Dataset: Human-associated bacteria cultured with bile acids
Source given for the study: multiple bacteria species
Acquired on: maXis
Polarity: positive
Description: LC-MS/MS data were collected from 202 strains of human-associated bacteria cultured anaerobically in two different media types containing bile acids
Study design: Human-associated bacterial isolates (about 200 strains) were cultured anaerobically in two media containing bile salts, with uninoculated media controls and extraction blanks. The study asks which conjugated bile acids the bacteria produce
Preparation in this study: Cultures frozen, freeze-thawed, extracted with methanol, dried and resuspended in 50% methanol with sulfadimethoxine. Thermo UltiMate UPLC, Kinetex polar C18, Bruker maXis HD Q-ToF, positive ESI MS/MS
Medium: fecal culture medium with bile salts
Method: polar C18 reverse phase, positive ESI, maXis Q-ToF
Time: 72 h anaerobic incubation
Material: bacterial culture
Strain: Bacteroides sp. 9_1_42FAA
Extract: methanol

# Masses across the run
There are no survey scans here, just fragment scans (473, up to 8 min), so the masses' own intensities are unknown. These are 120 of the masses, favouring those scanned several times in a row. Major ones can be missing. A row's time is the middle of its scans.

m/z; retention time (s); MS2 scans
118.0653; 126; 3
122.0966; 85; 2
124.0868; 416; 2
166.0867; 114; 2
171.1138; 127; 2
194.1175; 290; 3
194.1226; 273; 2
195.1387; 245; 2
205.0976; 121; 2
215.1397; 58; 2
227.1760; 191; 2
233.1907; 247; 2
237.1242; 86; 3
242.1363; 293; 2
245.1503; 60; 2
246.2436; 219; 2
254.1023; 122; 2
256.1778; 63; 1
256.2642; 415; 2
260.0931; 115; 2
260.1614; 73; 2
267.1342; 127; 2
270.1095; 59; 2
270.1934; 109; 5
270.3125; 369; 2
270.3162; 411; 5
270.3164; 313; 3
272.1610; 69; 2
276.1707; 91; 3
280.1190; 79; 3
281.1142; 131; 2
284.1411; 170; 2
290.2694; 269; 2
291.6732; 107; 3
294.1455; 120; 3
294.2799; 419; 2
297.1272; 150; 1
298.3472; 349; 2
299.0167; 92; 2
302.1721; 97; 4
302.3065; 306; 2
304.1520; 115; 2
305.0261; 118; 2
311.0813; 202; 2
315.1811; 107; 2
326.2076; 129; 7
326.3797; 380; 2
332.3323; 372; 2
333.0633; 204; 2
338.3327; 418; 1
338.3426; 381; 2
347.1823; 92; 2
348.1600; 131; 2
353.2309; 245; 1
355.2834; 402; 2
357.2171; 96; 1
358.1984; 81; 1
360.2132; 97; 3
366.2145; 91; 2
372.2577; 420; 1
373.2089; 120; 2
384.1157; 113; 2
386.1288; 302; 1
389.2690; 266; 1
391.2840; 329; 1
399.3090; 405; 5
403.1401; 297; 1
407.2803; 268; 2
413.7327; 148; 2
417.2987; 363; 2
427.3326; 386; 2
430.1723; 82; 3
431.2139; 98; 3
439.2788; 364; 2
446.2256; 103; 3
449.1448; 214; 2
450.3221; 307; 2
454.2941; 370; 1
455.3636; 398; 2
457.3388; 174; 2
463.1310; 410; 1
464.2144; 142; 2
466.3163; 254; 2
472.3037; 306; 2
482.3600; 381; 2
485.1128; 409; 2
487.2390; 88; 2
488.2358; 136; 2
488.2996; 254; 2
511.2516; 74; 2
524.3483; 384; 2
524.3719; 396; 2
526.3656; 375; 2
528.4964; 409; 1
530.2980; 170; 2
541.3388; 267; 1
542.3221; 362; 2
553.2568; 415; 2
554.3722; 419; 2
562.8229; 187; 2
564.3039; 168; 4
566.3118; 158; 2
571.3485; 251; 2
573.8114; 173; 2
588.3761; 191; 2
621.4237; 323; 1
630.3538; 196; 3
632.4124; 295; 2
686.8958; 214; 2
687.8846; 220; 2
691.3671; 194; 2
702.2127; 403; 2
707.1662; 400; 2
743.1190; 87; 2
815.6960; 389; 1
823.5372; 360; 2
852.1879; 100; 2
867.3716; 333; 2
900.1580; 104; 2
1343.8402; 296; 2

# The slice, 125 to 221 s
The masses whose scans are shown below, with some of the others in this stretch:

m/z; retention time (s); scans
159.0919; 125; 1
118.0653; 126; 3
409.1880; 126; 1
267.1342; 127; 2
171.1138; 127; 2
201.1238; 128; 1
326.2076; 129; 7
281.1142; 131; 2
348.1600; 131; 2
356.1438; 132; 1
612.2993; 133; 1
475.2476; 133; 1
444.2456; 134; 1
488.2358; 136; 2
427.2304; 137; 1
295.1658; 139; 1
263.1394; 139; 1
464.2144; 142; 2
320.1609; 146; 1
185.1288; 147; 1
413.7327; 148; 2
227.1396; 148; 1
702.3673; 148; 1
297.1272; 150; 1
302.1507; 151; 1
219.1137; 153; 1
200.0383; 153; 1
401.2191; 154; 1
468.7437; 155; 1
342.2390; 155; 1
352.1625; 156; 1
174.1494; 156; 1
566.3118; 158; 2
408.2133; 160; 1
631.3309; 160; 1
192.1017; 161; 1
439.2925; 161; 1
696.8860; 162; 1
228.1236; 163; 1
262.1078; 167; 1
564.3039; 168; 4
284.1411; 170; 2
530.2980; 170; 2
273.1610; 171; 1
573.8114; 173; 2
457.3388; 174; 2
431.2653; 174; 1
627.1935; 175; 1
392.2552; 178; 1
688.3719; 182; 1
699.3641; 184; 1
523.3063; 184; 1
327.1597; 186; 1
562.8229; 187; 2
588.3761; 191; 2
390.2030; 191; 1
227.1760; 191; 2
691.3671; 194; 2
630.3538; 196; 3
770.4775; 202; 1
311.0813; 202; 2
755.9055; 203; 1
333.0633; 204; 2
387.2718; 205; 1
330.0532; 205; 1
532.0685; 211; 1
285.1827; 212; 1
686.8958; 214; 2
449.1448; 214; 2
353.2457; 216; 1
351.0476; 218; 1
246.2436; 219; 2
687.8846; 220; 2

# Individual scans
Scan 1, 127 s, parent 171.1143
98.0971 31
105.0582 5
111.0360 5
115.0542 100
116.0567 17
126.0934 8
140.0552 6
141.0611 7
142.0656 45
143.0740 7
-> Ion formula C8H15N2O2+; adduct and structure open. This scan alone may not settle the call. Much of the strong signal is not assigned to this ion.

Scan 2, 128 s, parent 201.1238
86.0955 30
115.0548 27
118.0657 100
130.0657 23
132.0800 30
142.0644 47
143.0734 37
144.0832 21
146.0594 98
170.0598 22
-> Ion formula probably C9H17N2O3+. This scan alone may not settle the call. Much of the strong signal is not assigned to this ion.

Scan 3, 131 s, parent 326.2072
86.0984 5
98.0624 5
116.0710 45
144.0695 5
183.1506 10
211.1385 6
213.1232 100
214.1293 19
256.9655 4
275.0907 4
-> C16H28N3O4+; most likely C16H27N3O4 as [M+H]+. No structure assigned. Estimated probability 0.86.
Possible structures for C16H27N3O4 [M+H]+ (probability):
Ile-Pro-Pro, CCC(C)C(N)C(=O)N1CCCC1C(=O)N1CCCC1C(=O)O 0.39
Leu-Pro-Pro, CC(C)CC(N)C(=O)N1CCCC1C(=O)N1CCCC1C(=O)O 0.32
other 0.29
Peaks:
116.0710: C5H10NO2+
213.1232: C10H17N2O3+

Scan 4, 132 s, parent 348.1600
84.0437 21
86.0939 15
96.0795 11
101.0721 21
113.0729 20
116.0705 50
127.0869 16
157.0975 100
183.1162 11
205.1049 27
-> Ion formula probably C14H26N3O5S+. Estimated probability 0.53.
Possible structures for C14H25N3O5S [M+H]+ (probability):
Thr-Met-Pro, CSCCC(NC(=O)C(N)C(C)O)C(=O)N1CCCC1C(=O)O 0.19
Met-Thr-Pro, CSCCC(N)C(=O)NC(C(=O)N1CCCC1C(=O)O)C(C)O 0.05
other 0.76
Peaks:
84.0437: C4H6NO+
101.0721: C4H9N2O+
116.0705: C5H10NO2+
127.0869: C6H11N2O+
157.0975: C7H13N2O2+
205.1049: C13H17S+

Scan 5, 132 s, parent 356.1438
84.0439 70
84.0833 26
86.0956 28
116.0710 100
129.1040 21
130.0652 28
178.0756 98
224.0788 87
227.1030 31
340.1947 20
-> Fragments with one fitting formula: 130.0652 C9H8N+, 116.0710 C5H10NO2+, 84.0439 C4H6NO+. No confident formula. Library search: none.

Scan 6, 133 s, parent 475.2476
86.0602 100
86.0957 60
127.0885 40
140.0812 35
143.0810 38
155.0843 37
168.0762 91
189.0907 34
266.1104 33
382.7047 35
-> Fragments with one fitting formula: 168.0762 C7H10N3O2+, 143.0810 C6H11N2O2+, 140.0812 C6H10N3O+, 86.0957 C5H12N+, 86.0602 C4H8NO+. No confident formula. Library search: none.

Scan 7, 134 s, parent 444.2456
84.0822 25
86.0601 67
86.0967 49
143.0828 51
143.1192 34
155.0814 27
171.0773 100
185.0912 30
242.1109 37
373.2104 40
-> C19H34N5O7+; most likely C19H33N5O7 as [M+H]+. No structure assigned. This scan alone may not settle the call. Estimated probability 0.81.
Peaks:
86.0601: C4H8NO+
86.0967: C5H12N+
155.0814: C7H11N2O2+
171.0773: C7H11N2O3+
185.0912: C6H11N5O2+•

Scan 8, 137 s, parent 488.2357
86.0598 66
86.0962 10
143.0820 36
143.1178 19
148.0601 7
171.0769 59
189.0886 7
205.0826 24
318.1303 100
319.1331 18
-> [M+H]+ of C20H33N5O9; a weak lead is CC(C)CC(NC(=O)CN)C(=O)N1CC(O)CC1C(=O)NCC(=O)NC(CCC(=O)O)C(=O)O or something close to it. Estimated probability 0.52.
Possible structures for C20H33N5O9 [M+H]+ (probability):
CC(C)CC(NC(=O)CN)C(=O)N1CC(O)CC1C(=O)NCC(=O)NC(CCC(=O)O)C(=O)O 0.41
CCC(C)C(NC(=O)CN)C(=O)N1CC(O)CC1C(=O)NCC(=O)NC(CCC(=O)O)C(=O)O (in silico) 0.04
other 0.55
Peaks:
86.0598: C4H8NO+
86.0962: C5H12N+
143.0820: C6H11N2O2+
143.1178: C7H15N2O+
148.0601: C5H10NO4+
171.0769: C7H11N2O3+
205.0826: C7H13N2O5+
318.1303: C12H20N3O7+

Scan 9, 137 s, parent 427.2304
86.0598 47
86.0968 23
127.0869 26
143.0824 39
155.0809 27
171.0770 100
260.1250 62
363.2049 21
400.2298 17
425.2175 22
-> Fragments with one fitting formula: 127.0869 C6H11N2O+, 86.0968 C5H12N+, 86.0598 C4H8NO+. No confident formula. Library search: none.

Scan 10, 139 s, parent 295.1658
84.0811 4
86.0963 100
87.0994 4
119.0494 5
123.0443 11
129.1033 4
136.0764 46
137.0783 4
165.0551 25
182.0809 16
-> [M+H]+ of C15H22N2O4; a weak lead is H-Leu-Tyr-OH, CC(C)CC(N)C(=O)NC(Cc1ccc(O)cc1)C(=O)O or something close to it. Estimated probability 0.57. Likely class: Carboxylic acids and derivatives.
Peaks:
86.0963: C5H12N+
119.0494: C8H7O+
123.0443: C7H7O2+
136.0764: C8H10NO+
165.0551: C9H9O3+
182.0809: C9H12NO3+

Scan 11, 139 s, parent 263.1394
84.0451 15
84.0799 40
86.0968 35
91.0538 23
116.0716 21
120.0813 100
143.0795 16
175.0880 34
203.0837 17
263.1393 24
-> C14H19N2O3+; most likely C14H18N2O3 as [M+H]+. No structure assigned. Estimated probability 0.75.
Peaks:
84.0451: C4H6NO+
84.0799: C5H10N+
86.0968: C5H12N+
91.0538: C7H7+
116.0716: C5H10NO2+
120.0813: C8H10N+
263.1393: precursor

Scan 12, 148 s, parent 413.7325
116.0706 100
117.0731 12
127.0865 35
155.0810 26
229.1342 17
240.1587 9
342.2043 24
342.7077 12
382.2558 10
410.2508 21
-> Fragments with one fitting formula: 116.0706 C5H10NO2+. No confident formula. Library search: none.

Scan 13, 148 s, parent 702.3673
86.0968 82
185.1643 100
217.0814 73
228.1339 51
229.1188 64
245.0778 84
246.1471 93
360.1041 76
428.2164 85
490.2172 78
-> Fragments with one fitting formula: 86.0968 C5H12N+. No confident formula. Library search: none.

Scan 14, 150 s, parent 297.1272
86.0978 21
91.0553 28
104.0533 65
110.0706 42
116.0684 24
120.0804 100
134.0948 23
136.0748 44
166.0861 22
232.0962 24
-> C14H21N2O3S+; most likely C14H20N2O3S as [M+H]+. No structure assigned. Estimated probability 0.71.
Peaks:
91.0553: C7H7+
104.0533: C4H10NS+
120.0804: C8H10N+
166.0861: C9H12NO2+
232.0962: C13H14NO3+

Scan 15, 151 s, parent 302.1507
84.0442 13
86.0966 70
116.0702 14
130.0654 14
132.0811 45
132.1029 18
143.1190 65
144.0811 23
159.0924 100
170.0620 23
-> Likely trp-pro, NC(Cc1c[nH]c2ccccc12)C(=O)N1CCCC1C(=O)O or a close isomer (C16H19N3O3, [M+H]+). Estimated probability 0.76.
Peaks:
84.0442: C4H6NO+
86.0966: C5H12N+
116.0702: C5H10NO2+
130.0654: C9H8N+
132.0811: C9H10N+
132.1029: C6H14NO2+
143.1190: C7H15N2O+
144.0811: C10H10N+
159.0924: C10H11N2+

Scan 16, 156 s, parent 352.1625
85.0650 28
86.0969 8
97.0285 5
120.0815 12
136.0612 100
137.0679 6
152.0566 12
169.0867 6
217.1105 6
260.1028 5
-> C15H22N5O5+; most likely C15H21N5O5 as [M+H]+. No structure assigned. This scan alone may not settle the call. Estimated probability 0.72.
Possible structures for C15H21N5O5 [M+H]+ (probability):
CCCCC(=O)OC1C(O)C(CO)OC1n1cnc2c(N)ncnc21 0.10
CCCCC(=O)OCC1OC(n2cnc3c(N)ncnc32)C(O)C1O 0.08
CC(C)CC(=O)OCC1OC(n2cnc3c(N)ncnc32)C(O)C1O 0.04
other 0.78
Peaks:
85.0650: C5H9O+
86.0969: C5H12N+
97.0285: C5H5O2+
120.0815: C8H10N+
152.0566: C5H6N5O+
169.0867: C9H13O3+
260.1028: C13H14N3O3+ loss of C2H8N2O2

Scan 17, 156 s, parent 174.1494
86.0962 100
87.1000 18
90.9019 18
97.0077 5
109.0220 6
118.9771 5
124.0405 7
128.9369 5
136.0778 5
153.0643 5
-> C9H20NO2+; most likely C9H19NO2 as [M+H]+. No structure assigned. Estimated probability 0.79.
Peaks:
86.0962: C5H12N+ loss of C4H8O2

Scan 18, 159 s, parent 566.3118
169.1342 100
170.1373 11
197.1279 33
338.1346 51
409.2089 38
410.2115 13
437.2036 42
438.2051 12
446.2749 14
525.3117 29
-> Fragments with one fitting formula: 169.1342 C9H17N2O+. No confident formula. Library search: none.

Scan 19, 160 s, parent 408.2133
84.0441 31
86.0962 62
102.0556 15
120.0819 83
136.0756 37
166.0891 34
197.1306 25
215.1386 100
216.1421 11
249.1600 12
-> [M+H]+ of C20H29N3O6; a weak lead is Glu-Leu-Phe, CC(C)CC(NC(=O)C(N)CCC(=O)O)C(=O)NC(Cc1ccccc1)C(=O)O or something close to it. Estimated probability 0.55. Likely class: Polypeptides.
Peaks:
84.0441: C4H6NO+
86.0962: C5H12N+
102.0556: C4H8NO2+
120.0819: C8H10N+
136.0756: C8H10NO+
215.1386: C10H19N2O3+
249.1600: C14H21N2O2+

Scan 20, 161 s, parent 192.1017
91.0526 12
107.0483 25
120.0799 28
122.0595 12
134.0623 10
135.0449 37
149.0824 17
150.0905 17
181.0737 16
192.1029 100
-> Ion formula probably C11H14NO2+.

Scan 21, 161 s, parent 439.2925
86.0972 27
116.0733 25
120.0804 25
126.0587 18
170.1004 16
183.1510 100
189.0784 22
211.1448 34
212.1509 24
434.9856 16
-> Ion formula probably C22H39N4O5+. This scan alone may not settle the call.

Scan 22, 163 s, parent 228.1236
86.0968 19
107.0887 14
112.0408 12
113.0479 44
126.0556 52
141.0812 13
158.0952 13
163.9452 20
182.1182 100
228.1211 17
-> C11H18NO4+; most likely C11H17NO4 as [M+H]+. No structure assigned. Estimated probability 0.76.
Peaks:
86.0968: C5H12N+
126.0556: C6H8NO2+
182.1182: C10H16NO2+ loss of CH2O2
228.1211: precursor

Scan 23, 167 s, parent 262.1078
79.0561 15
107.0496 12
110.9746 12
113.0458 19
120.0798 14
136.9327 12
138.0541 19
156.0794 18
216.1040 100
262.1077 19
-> Ion formula probably C14H16NO4+.

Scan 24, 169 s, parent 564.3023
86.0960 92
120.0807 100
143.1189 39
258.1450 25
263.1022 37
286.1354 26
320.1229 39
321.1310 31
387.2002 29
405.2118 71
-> Ion formula probably C27H42N5O8+. Estimated probability 0.57.
Peaks:
86.0960: C5H12N+
120.0807: C8H10N+
143.1189: C7H15N2O+
258.1450: C11H20N3O4+
263.1022: C13H15N2O4+
320.1229: C15H18N3O5+
321.1310: C12H21N2O8+

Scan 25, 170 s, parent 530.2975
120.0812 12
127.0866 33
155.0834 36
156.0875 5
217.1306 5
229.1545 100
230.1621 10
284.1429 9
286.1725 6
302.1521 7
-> [M+H]+ of C27H39N5O6; a weak lead is CCC(C)C(NC(=O)C1CCCN1C(=O)C(Cc1ccccc1)NC(=O)C1CCCN1C(=O)CN)C(=O)O or something close to it. Estimated probability 0.52.
Possible structures for C27H39N5O6 [M+H]+ (probability):
CCC(C)C(NC(=O)C1CCCN1C(=O)C(Cc1ccccc1)NC(=O)C1CCCN1C(=O)CN)C(=O)O 0.20
CC(C)CC(NC(=O)C1CCCN1C(=O)C(Cc1ccccc1)NC(=O)C1CCCN1C(=O)CN)C(=O)O 0.13
other 0.67
Peaks:
120.0812: C8H10N+
127.0866: C6H11N2O+
217.1306: C8H17N4O3+
229.1545: C11H21N2O3+
230.1621: C9H20N5O2+
284.1429: C21H18N+
286.1725: C8H24N5O6+

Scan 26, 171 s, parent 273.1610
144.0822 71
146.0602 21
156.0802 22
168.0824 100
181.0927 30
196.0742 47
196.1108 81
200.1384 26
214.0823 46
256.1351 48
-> Ion formula probably C16H21N2O2+.

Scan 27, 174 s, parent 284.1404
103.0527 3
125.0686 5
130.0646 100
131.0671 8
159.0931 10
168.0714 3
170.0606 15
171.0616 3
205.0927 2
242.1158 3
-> [M+H]+ of C16H17N3O2; a weak lead is cyclo(L-Trp-L-Pro), O=C1NC(Cc2c[nH]c3ccccc23)C(=O)N2CCCC12 or something close to it. This scan alone may not settle the call. Estimated probability 0.52.
Peaks:
130.0646: C9H8N+
170.0606: C11H8NO+

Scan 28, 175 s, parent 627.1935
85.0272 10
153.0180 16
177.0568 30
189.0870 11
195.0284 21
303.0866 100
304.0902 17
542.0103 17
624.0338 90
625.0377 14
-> C28H35O16+; most likely C28H34O16 as [M+H]+. No structure assigned.

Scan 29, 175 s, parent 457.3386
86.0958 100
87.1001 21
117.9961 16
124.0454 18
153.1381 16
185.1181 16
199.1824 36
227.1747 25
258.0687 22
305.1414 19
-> Ion formula C23H45N4O5+; adduct and structure open. This scan alone may not settle the call. Much of the strong signal is not assigned to this ion.

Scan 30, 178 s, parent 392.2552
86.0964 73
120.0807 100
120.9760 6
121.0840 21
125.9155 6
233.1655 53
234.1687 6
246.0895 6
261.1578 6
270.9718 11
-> C21H34N3O4+; most likely C21H33N3O4 as [M+H]+. No structure assigned. Estimated probability 0.77.
Possible structures for C21H33N3O4 [M+H]+ (probability):
Leu-Phe-Leu, CC(C)CC(N)C(=O)NC(Cc1ccccc1)C(=O)NC(CC(C)C)C(=O)O 0.14
Leu-Leu-Phe, CC(C)CC(N)C(=O)NC(CC(C)C)C(=O)NC(Cc1ccccc1)C(=O)O 0.10
Leu-Phe-Ile, CCC(C)C(NC(=O)C(Cc1ccccc1)NC(=O)C(N)CC(C)C)C(=O)O 0.06
Ile-Phe-Ile, CCC(C)C(N)C(=O)NC(Cc1ccccc1)C(=O)NC(C(=O)O)C(C)CC 0.06
Ile-Phe-Leu, CCC(C)C(N)C(=O)NC(Cc1ccccc1)C(=O)NC(CC(C)C)C(=O)O 0.05
other 0.59
Peaks:
86.0964: C5H12N+
120.0807: C8H10N+
233.1655: C14H21N2O+

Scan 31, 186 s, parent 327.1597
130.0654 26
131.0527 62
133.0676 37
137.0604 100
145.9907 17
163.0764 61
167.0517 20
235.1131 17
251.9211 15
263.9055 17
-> Ion formula C20H23O4+; adduct and structure open. Much of the strong signal is not assigned to this ion.

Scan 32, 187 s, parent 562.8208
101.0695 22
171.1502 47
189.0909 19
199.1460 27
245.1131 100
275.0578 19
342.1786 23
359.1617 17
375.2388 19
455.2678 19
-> Fragments with one fitting formula: 171.1502 C9H19N2O+. No confident formula. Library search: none.

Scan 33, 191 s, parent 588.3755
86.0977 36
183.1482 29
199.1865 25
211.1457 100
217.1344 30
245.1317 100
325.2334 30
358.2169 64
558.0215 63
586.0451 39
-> Ion formula probably C31H50N5O6+.

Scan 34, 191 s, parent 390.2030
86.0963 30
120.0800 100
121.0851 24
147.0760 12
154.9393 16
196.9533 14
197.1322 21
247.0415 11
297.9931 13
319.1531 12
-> Ion formula probably C20H28N3O5+. Estimated probability 0.53.
Possible structures for C20H29N3O6 [M+H-H2O]+ (probability):
Phe-Glu-Ile, CCC(C)C(NC(=O)C(CCC(=O)O)NC(=O)C(N)Cc1ccccc1)C(=O)O 0.06
Phe-Leu-Glu, CC(C)CC(NC(=O)C(N)Cc1ccccc1)C(=O)NC(CCC(=O)O)C(=O)O 0.04
other 0.90
Peaks:
86.0963: C5H12N+
120.0800: C8H10N+
147.0760: C5H11N2O3+
197.1322: C15H17+

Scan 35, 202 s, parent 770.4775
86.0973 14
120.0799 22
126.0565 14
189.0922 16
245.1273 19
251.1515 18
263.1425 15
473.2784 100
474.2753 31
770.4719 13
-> C40H64N7O8+; most likely C40H63N7O8 as [M+H]+. No structure assigned. Estimated probability 0.82. Likely class: Polypeptides. This scan alone may not settle the call.
Possible structures for C40H63N7O8 [M+H]+ (probability):
CC(C)CC(NC(=O)C(Cc1ccccc1)NC(=O)C1CCCN1C(=O)C1CCCN1C(=O)C(NC(=O)C(NC(=O)C(N)C(C)C)C(C)C)C(C)C)C(=O)O (in silico) 0.13
other 0.87
Peaks:
86.0973: C5H12N+
189.0922: C12H13O2+
251.1515: C12H19N4O2+
263.1425: C19H19O+
474.2753: C29H36N3O3+

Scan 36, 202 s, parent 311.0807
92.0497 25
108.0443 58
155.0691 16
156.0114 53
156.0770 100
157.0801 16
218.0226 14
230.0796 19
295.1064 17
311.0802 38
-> Likely Sulfadimethoxine, COc1cc(NS(=O)(=O)c2ccc(N)cc2)nc(OC)n1 (C12H14N4O4S, [M+H]+). Estimated probability 0.75.
Possible structures for C12H14N4O4S [M+H]+ (probability):
Sulfadimethoxine, COc1cc(NS(=O)(=O)c2ccc(N)cc2)nc(OC)n1 0.75
sulphamoprine, COc1cc(OC)nc(NS(=O)(=O)c2ccc(N)cc2)n1 0.09
Sulfadoxine, COc1ncnc(NS(=O)(=O)c2ccc(N)cc2)c1OC 0.05
other 0.11
Peaks:
92.0497: C6H6N+ (piece *c1ccc(N)cc1)
108.0443: C6H6NO+
155.0691: C6H9N3O2+•
156.0114: C6H6NO2S+ (piece *S(=O)(=O)c1ccc(N)cc1)
156.0770: C6H10N3O2+ (piece *Nc1cc(OC)nc(OC)n1)
218.0226: C6H8N3O4S+ (piece *S(=O)(=O)Nc1cc(OC)nc(OC)n1)
230.0796: C11H10N4O2+•
311.0802: precursor

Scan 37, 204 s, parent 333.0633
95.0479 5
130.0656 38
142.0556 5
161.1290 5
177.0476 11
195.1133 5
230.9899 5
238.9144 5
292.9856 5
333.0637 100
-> Elutes with scan 36, and together they fit one molecule, C12H14N4O4S, as [M+H]+ there and [M+Na]+ here. [M+Na]+ of C12H14N4O4S; best candidate, uncertain: Sulfadimethoxine, COc1cc(NS(=O)(=O)c2ccc(N)cc2)nc(OC)n1. This ion alone may not settle the call. Estimated probability 0.51.
Peaks:
95.0479: C4H5N3+•
130.0656: C9H8N+
177.0476: C9H9N2S+
333.0637: precursor

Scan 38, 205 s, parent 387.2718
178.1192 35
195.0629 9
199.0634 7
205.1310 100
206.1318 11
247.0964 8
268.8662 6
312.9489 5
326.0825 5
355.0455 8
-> Ion formula probably C20H36N4NaO2+. This scan alone may not settle the call. Estimated probability 0.84.
Peaks:
205.1310: C10H18N2NaO+

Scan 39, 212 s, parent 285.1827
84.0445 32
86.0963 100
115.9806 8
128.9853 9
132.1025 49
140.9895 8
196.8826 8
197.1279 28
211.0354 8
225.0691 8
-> C14H25N2O4+; most likely C14H24N2O4 as [M+H]+. No structure assigned. This scan alone may not settle the call. Estimated probability 0.74.
Peaks:
84.0445: C4H6NO+
86.0963: C5H12N+
132.1025: C6H14NO2+
197.1279: C10H17N2O2+ loss of C4H8O2

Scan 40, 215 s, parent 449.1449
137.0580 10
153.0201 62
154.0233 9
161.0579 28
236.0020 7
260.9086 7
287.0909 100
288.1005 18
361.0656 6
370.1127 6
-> [M+H]+ of C22H24O10; a weak lead is Isosakuranin, COc1ccc(C2CC(=O)c3c(O)cc(OC4OC(CO)C(O)C(O)C4O)cc3O2)cc1 or something close to it. Estimated probability 0.65.
Possible structures for C22H24O10 [M+H]+ (probability):
Isosakuranin, COc1ccc(C2CC(=O)c3c(O)cc(OC4OC(CO)C(O)C(O)C4O)cc3O2)cc1 0.20
other 0.80
Peaks:
287.0909: C16H15O5+
288.1005: C16H16O5+•

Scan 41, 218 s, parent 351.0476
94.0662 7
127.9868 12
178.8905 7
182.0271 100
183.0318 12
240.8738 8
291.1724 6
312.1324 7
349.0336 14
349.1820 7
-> Ion formula probably C15H15N2O4S2+. This scan alone may not settle the call. Estimated probability 0.69.
Peaks:
94.0662: C6H8N+
182.0271: C8H8NO2S+

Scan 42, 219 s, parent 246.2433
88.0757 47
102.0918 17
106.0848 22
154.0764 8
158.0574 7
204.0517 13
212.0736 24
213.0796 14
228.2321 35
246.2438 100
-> Ion formula C14H32NO2+; adduct and structure open.

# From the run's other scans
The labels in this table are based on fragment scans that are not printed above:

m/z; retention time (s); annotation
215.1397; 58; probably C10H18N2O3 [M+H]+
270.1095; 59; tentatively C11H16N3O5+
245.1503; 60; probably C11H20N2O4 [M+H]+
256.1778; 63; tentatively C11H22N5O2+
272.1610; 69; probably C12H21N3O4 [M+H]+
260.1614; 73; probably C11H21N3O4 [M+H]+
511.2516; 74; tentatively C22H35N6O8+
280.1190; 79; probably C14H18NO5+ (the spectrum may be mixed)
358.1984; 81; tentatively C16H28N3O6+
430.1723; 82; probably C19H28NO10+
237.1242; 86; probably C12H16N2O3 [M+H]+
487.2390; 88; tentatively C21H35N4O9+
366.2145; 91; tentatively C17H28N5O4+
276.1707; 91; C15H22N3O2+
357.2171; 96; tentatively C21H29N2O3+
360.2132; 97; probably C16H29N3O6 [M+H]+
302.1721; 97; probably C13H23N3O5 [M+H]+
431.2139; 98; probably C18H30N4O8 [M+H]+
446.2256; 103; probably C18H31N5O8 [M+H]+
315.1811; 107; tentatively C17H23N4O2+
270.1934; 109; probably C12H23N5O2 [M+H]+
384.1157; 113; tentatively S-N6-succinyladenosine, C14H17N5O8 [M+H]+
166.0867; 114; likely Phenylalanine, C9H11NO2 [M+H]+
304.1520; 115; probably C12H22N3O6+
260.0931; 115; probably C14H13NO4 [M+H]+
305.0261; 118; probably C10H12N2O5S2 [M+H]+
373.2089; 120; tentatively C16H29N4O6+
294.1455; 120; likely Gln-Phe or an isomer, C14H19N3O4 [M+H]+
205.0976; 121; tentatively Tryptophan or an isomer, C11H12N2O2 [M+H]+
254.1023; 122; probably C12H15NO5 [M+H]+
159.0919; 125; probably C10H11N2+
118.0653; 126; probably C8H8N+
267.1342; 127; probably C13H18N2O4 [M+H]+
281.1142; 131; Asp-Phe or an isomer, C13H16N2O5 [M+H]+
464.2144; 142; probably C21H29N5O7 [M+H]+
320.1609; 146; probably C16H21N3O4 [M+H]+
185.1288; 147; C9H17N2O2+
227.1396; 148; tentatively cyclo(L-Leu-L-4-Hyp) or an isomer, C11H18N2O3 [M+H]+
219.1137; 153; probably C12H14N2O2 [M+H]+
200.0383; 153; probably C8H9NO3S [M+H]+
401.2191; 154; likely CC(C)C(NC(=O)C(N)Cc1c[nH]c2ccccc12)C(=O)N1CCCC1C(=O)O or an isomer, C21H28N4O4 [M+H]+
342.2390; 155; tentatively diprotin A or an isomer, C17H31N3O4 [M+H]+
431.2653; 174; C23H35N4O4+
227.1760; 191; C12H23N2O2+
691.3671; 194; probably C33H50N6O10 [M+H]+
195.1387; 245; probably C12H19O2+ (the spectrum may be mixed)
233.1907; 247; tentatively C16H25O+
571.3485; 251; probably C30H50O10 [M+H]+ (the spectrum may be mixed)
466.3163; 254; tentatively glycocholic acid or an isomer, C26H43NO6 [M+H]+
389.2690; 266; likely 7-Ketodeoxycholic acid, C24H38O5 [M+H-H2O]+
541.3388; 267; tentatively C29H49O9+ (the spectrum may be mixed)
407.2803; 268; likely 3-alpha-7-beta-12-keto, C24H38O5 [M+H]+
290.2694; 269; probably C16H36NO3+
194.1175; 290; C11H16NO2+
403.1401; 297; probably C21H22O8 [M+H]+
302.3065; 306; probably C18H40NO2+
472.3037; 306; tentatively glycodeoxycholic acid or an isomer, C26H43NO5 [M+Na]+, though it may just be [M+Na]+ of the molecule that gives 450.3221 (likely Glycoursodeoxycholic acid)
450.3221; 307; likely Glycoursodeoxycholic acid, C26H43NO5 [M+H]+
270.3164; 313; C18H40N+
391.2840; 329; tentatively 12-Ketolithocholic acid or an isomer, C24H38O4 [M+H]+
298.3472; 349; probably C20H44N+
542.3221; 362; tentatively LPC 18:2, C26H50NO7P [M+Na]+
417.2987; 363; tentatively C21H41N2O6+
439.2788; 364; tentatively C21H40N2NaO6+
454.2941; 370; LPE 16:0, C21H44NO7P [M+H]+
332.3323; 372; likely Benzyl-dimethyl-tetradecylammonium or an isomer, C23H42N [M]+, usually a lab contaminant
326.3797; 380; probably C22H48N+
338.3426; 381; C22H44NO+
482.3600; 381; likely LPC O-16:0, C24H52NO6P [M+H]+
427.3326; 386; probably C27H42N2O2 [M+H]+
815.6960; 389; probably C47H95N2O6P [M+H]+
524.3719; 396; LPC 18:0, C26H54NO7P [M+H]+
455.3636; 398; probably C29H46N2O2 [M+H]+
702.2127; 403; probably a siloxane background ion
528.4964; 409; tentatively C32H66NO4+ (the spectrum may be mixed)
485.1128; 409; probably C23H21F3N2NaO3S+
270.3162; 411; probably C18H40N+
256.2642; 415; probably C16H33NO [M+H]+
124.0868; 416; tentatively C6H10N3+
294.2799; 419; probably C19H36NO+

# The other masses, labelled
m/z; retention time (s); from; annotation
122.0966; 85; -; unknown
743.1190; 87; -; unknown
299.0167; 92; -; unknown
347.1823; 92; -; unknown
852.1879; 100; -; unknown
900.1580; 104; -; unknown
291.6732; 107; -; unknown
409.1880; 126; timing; probably [2M+H]+ of the molecule that gives 205.0976 (tentatively Tryptophan or an isomer)
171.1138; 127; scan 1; probably C8H15N2O2+ (the spectrum may be mixed)
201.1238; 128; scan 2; tentatively C9H17N2O3+ (the spectrum may be mixed)
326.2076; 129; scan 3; probably C16H27N3O4 [M+H]+
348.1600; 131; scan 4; tentatively C14H26N3O5S+
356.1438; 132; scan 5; unknown
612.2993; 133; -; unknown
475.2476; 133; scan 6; unknown
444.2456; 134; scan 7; probably C19H33N5O7 [M+H]+
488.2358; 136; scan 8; tentatively CC(C)CC(NC(=O)CN)C(=O)N1CC(O)CC1C(=O)NCC(=O)NC(CCC(=O)O)C(=O)O or an isomer, C20H33N5O9 [M+H]+
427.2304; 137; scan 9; unknown
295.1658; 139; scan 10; tentatively H-Leu-Tyr-OH or an isomer, C15H22N2O4 [M+H]+
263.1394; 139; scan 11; probably C14H18N2O3 [M+H]+
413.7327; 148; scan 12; unknown
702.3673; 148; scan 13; unknown
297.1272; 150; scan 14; probably C14H20N2O3S [M+H]+
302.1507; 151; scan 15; likely trp-pro or an isomer, C16H19N3O3 [M+H]+
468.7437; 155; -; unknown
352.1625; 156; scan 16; probably C15H21N5O5 [M+H]+
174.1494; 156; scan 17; probably C9H19NO2 [M+H]+
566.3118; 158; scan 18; unknown
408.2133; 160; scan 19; tentatively Glu-Leu-Phe or an isomer, C20H29N3O6 [M+H]+
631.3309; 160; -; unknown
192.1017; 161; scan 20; tentatively C11H14NO2+
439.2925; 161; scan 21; tentatively C22H39N4O5+
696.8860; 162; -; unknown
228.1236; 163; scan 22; probably C11H17NO4 [M+H]+
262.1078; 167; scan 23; tentatively C14H16NO4+
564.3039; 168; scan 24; tentatively C27H42N5O8+
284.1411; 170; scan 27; tentatively cyclo(L-Trp-L-Pro) or an isomer, C16H17N3O2 [M+H]+
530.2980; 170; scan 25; tentatively CCC(C)C(NC(=O)C1CCCN1C(=O)C(Cc1ccccc1)NC(=O)C1CCCN1C(=O)CN)C(=O)O or an isomer, C27H39N5O6 [M+H]+
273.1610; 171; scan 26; tentatively C16H21N2O2+
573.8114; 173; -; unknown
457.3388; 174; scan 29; probably C23H45N4O5+ (the spectrum may be mixed)
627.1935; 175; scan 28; probably C28H34O16 [M+H]+
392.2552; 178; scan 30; probably C21H33N3O4 [M+H]+
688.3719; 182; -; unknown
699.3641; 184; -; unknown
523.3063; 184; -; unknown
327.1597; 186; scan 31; probably C20H23O4+ (the spectrum may be mixed)
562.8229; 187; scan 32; unknown
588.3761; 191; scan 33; tentatively C31H50N5O6+
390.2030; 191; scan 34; tentatively C20H28N3O5+
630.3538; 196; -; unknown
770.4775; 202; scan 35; probably C40H63N7O8 [M+H]+
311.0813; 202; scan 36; likely Sulfadimethoxine, C12H14N4O4S [M+H]+, often an added standard
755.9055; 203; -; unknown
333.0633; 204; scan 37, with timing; probably [M+Na]+ of the molecule that gives 311.0813 (likely Sulfadimethoxine), often an added standard
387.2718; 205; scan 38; tentatively C20H36N4NaO2+
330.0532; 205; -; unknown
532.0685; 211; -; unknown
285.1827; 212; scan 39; probably C14H24N2O4 [M+H]+
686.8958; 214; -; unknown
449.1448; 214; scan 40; tentatively Isosakuranin or an isomer, C22H24O10 [M+H]+
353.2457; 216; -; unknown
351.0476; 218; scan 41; tentatively C15H15N2O4S2+
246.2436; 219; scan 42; probably C14H32NO2+
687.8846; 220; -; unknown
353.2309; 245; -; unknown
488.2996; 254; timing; probably [M+Na]+ of the molecule that gives 466.3163 (tentatively glycocholic acid or an isomer)
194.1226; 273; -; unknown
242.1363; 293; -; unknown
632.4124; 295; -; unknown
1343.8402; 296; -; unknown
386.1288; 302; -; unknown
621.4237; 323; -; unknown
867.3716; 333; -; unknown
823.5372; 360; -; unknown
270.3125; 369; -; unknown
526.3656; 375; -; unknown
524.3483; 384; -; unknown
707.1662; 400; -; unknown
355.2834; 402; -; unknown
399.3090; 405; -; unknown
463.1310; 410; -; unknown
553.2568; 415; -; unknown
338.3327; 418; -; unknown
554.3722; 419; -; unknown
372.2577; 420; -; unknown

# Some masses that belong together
- At 121 s, 2 masses probably come from one molecule, tentatively Tryptophan or an isomer (C11H12N2O2): 205.0976 [M+H]+ and 409.1880 [2M+H]+.
- At 202 s, 2 masses probably come from one molecule, likely Sulfadimethoxine (C12H14N4O4S), often an added standard: 311.0813 [M+H]+ and 333.0633 [M+Na]+.
- At 254 s, 2 masses probably come from one molecule, tentatively glycocholic acid or an isomer (C26H43NO6): 466.3163 [M+H]+ and 488.2996 [M+Na]+.